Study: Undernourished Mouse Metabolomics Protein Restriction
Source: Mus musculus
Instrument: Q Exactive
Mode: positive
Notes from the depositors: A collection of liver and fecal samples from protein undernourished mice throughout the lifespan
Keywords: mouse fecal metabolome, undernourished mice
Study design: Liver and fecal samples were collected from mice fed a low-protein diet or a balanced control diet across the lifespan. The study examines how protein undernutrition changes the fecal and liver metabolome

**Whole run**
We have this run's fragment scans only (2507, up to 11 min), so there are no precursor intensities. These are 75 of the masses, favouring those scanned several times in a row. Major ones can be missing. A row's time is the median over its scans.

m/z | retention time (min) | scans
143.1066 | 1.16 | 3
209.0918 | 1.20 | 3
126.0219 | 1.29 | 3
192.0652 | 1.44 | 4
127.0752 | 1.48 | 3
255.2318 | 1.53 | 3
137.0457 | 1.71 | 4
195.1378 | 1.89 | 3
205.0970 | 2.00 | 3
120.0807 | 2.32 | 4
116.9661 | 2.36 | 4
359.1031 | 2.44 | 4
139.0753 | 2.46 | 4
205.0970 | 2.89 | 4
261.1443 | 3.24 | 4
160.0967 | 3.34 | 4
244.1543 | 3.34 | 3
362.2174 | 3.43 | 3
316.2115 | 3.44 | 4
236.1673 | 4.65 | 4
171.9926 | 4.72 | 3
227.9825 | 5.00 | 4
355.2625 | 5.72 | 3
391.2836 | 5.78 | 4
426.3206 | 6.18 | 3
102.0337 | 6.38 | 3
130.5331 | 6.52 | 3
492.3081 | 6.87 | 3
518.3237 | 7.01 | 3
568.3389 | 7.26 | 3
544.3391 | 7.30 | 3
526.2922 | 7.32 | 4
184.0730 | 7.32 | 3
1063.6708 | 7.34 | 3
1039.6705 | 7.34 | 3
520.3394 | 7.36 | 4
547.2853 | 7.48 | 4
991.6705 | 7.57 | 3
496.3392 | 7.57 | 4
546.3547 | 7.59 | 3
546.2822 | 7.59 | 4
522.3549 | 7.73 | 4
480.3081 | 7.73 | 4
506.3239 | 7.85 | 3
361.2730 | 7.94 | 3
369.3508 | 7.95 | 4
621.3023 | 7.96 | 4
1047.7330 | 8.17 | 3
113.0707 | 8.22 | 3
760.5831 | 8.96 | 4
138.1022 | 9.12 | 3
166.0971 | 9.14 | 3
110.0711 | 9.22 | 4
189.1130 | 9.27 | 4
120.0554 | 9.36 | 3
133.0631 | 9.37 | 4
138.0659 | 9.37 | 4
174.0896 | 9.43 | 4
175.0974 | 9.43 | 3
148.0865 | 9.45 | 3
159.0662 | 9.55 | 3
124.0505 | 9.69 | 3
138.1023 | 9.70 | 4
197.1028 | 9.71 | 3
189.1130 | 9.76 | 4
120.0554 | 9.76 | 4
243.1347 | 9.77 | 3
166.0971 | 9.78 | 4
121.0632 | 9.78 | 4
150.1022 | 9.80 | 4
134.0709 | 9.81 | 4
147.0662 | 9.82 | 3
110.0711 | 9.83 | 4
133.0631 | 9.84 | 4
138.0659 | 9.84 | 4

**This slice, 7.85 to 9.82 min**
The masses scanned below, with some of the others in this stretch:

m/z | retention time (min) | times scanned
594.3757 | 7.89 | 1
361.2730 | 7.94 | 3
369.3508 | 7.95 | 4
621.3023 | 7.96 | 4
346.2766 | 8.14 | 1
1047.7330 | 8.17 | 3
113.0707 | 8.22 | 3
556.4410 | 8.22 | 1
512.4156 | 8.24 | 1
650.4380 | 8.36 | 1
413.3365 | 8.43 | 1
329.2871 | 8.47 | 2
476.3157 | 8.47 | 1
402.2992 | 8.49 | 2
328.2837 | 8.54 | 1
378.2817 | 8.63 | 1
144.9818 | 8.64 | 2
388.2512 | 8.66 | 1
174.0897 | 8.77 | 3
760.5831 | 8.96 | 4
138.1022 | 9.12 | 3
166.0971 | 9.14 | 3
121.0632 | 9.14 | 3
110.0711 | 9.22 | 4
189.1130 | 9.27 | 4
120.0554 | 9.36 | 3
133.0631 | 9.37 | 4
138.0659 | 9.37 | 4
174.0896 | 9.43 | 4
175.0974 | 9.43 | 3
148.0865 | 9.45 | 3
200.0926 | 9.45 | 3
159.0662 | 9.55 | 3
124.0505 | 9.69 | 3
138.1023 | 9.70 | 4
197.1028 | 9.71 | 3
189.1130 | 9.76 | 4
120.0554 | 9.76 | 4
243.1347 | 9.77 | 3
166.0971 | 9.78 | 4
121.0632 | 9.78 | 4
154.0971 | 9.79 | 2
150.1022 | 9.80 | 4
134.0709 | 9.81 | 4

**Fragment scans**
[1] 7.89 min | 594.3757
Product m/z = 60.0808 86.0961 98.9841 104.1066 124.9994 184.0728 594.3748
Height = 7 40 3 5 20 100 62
Likely the lipid PC 21:1;O (C29H57NO9P, [M]+).
Fragment ions:
60.0808 C3H10N+
86.0961 C5H12N+
104.1066 C5H14NO+
124.9994 C2H6O4P+
184.0728 C5H15NO4P+
594.3748 C29H57NO9P+ (precursor)

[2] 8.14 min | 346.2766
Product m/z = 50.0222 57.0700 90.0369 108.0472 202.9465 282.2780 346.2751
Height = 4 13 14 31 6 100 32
Ion formula probably C19H40NO2S+.
Fragment ions:
57.0700 C4H9+
90.0369 C3H8NS+
108.0472 C3H10NOS+
282.2780 C18H36NO+ (loss of CH4OS)
346.2751 C19H40NO2S+ (precursor)

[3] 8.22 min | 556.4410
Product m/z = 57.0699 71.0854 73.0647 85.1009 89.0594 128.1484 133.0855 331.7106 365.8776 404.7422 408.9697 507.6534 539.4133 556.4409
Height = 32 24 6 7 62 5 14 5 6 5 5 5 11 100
Likely Octaethylene glycol monododecyl ether, CCCCCCCCCCCCOCCOCCOCCOCCOCCOCCOCCOCCO or a close isomer (C28H58O9, [M+NH4]+). Class: Organooxygen compounds.
Fragment ions:
57.0699 C4H9+
71.0854 C5H11+
73.0647 C4H9O+
85.1009 C6H13+
89.0594 C4H9O2+
133.0855 C6H13O3+
539.4133 C28H59O9+ (loss of NH3)
556.4409 C28H62NO9+ (precursor)

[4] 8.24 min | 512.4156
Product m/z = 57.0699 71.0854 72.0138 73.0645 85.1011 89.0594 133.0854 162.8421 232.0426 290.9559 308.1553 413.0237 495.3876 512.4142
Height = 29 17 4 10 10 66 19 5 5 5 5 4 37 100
Tentatively Dodecylheptaglycol, CCCCCCCCCCCCOCCOCCOCCOCCOCCOCCOCCO or a related isomer (C26H54O8, [M+NH4]+). Class: Organooxygen compounds.
Fragment ions:
57.0699 C4H9+
71.0854 C5H11+
73.0645 C4H9O+
85.1011 C6H13+
89.0594 C4H9O2+
133.0854 C6H13O3+
495.3876 C26H55O8+ (loss of NH3)
512.4142 C26H58NO8+ (precursor)

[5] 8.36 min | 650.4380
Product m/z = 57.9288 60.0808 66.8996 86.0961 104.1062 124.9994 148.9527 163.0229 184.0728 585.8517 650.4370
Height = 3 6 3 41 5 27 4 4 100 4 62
Likely the lipid PC 25:1;O (C33H65NO9P, [M]+).
Fragment ions:
60.0808 C3H10N+
86.0961 C5H12N+
104.1062 C5H14NO+
124.9994 C2H6O4P+
184.0728 C5H15NO4P+
650.4370 C33H65NO9P+ (precursor)

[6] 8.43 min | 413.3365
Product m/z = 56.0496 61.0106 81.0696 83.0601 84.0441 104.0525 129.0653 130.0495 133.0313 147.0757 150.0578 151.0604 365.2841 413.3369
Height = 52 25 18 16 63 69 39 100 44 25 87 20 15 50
Likely N-Stearoyl glutamine, CCCCCCCCCCCCCCCCCC(=O)NC(CCC(N)=O)C(=O)O or a close isomer (C23H44N2O4, [M+H]+).
Fragment ions:
56.0496 C3H6N+
81.0696 C6H9+
83.0601 C4H7N2+
84.0441 C4H6NO+
129.0653 C5H9N2O2+
130.0495 C5H8NO3+
147.0757 C5H11N2O3+
413.3369 C23H45N2O4+ (precursor)
Structure candidates for C23H44N2O4 [M+H]+, most likely first:
N-Stearoyl glutamine, CCCCCCCCCCCCCCCCCC(=O)NC(CCC(N)=O)C(=O)O: 0.39
none of these: 0.61

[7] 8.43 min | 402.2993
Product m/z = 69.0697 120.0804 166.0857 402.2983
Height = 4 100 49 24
A weak lead: FA 16:1 amide of phenylalanine, C25H39NO3, [M+H]+.
Fragment ions:
120.0804 C8H10N+
166.0857 C9H12NO2+
402.2983 C25H40NO3+ (precursor)

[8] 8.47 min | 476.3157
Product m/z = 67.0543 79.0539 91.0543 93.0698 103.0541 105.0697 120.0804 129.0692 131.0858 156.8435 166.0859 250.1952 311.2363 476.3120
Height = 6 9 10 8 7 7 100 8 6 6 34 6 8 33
A weak lead: FA 22:6 amide of phenylalanine, C31H41NO3, [M+H]+.
Fragment ions:
67.0543 C5H7+
79.0539 C6H7+
91.0543 C7H7+
93.0698 C7H9+
103.0541 C8H7+
105.0697 C8H9+
120.0804 C8H10N+
129.0692 C10H9+
131.0858 C10H11+
166.0859 C9H12NO2+
311.2363 C22H31O+
476.3120 C31H42NO3+ (precursor)

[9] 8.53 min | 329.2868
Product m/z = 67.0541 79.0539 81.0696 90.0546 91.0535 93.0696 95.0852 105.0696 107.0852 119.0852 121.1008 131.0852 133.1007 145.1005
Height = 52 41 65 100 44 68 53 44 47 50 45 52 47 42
Ion formula probably C19H38NO3+. What was isolated is the M+1 isotope of that ion.

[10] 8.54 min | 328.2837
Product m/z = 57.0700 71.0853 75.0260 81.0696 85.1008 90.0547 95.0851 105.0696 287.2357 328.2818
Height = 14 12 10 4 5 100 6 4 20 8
Formula C19H37NO3, ion [M+H]+. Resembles Ala-C16:0 (CCCCCCCCCCCCCCCC(=O)NC(C)C(=O)O) but not peak for peak; possibly an isomer. The spectrum does not place double bonds or branches.
Fragment ions:
57.0700 C4H9+
71.0853 C5H11+
81.0696 C6H9+
85.1008 C6H13+
90.0547 C3H8NO2+
95.0851 C7H11+
328.2818 C19H38NO3+ (precursor)

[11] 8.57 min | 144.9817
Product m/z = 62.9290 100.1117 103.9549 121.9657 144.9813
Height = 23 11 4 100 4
Likely inorganic or metal-containing ion.

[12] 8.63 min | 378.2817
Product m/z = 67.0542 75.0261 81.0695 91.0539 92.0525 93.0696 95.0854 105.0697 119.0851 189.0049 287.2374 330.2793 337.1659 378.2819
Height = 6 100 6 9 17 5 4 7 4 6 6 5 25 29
Ion formula probably C23H40NOS+.
Fragment ions:
67.0542 C5H7+
75.0261 C3H7S+
81.0695 C6H9+
91.0539 C7H7+
92.0525 C3H10NS+
93.0696 C7H9+
95.0854 C7H11+
105.0697 C8H9+
119.0851 C9H11+
378.2819 C23H40NOS+ (precursor)
Structure candidates for C23H39NOS [M+H]+, most likely first:
N-(3-sulfanylpropyl)icosa-5,8,11,14-tetraenamide, CCCCCC=CCC=CCC=CCC=CCCCC(=O)NCCCS: 0.28
none of these: 0.72

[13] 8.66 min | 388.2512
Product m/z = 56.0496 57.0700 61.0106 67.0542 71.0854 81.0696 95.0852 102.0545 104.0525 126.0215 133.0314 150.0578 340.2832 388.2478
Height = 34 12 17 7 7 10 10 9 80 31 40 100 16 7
Ion formula probably C20H38NO4S+.
Fragment ions:
56.0496 C3H6N+
57.0700 C4H9+
61.0106 C2H5S+
67.0542 C5H7+
71.0854 C5H11+
81.0696 C6H9+
95.0852 C7H11+
102.0545 C4H8NO2+
104.0525 C4H10NS+
126.0215 C2H8NO3S+
133.0314 C5H9O2S+
150.0578 C5H12NO2S+
340.2832 C20H38NO3+ (loss of OS)
388.2478 C20H38NO4S+ (precursor)

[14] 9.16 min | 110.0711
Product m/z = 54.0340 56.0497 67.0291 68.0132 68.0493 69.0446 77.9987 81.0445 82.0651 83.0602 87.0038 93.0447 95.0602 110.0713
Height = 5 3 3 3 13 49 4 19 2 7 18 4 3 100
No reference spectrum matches. No confident formula. Neutral losses: HCN to 83.0602. Low-mass fragments fit 95.0602 C5H7N2+, 93.0447 C5H5N2+, 83.0602 C4H7N2+, 81.0445 C4H5N2+, 69.0446 C3H5N2+, 68.0493 C4H6N+, 67.0291 C3H3N2+, 56.0497 C3H6N+, 54.0340 C3H4N+.

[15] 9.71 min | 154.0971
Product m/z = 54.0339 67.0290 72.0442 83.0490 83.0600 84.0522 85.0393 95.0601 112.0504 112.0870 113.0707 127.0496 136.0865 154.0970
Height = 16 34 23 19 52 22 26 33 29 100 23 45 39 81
C7H12N3O+; most likely C7H11N3O as [M+H]+. No structure assigned.
Fragment ions:
54.0339 C3H4N+
67.0290 C3H3N2+ (loss of C4H9NO)
72.0442 C3H6NO+ (loss of C4H6N2)
83.0490 C5H7O+ (loss of C2H5N3)
83.0600 C4H7N2+ (loss of C3H5NO)
85.0393 C3H5N2O+ (loss of C4H7N)
95.0601 C5H7N2+ (loss of C2H5NO)
112.0504 C4H6N3O+ (loss of C3H6)
112.0870 C5H10N3+ (loss of C2H2O)
113.0707 C5H9N2O+ (loss of C2H3N)
136.0865 C7H10N3+ (loss of H2O)
154.0970 C7H12N3O+ (precursor)
Structure candidates for C7H11N3O [M+H]+, most likely first:
N-Acetylhistamine, CC(=O)NCCc1c[nH]cn1: 0.41
none of these: 0.59

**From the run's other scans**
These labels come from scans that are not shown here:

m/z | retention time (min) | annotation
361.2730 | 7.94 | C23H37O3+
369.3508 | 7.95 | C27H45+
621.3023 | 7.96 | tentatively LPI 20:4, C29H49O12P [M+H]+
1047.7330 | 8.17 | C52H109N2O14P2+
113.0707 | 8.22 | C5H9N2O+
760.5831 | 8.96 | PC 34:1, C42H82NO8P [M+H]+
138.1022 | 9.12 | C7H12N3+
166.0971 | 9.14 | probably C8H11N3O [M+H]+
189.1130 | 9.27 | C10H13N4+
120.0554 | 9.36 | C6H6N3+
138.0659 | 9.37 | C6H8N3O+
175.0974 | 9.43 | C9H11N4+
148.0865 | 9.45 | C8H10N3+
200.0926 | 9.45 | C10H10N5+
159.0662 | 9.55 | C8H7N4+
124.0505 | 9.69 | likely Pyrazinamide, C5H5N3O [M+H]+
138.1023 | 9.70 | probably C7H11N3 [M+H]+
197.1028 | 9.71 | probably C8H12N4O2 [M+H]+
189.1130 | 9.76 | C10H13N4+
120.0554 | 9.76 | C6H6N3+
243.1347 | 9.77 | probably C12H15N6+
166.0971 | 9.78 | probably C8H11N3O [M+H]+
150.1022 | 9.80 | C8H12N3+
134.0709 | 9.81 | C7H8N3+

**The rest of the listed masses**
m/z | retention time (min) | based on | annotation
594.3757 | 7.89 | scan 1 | likely PC 21:1;O, C29H57NO9P [M]+
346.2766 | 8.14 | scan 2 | tentatively C19H40NO2S+
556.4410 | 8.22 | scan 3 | likely Octaethylene glycol monododecyl ether or an isomer, C28H58O9 [M+NH4]+, usually a lab contaminant
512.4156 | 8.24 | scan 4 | tentatively Dodecylheptaglycol or an isomer, C26H54O8 [M+NH4]+, usually a lab contaminant
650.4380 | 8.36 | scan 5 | likely PC 25:1;O, C33H65NO9P [M]+
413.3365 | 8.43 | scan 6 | likely N-Stearoyl glutamine or an isomer, C23H44N2O4 [M+H]+
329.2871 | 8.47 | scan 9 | perhaps an isotope peak of C19H38NO3+
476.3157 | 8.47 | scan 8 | tentatively FA 22:6 amide of phenylalanine, C31H41NO3 [M+H]+
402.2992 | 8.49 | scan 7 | tentatively FA 16:1 amide of phenylalanine, C25H39NO3 [M+H]+
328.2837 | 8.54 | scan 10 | tentatively Ala-C16:0 or an isomer, C19H37NO3 [M+H]+
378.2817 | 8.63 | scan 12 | tentatively C23H40NOS+
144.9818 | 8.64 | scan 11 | probably an inorganic or metal-containing ion
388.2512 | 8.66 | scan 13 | tentatively C20H38NO4S+
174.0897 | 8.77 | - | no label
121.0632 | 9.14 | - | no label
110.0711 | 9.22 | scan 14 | no label
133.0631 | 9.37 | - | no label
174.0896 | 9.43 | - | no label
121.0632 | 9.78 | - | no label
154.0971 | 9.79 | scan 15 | probably C7H11N3O [M+H]+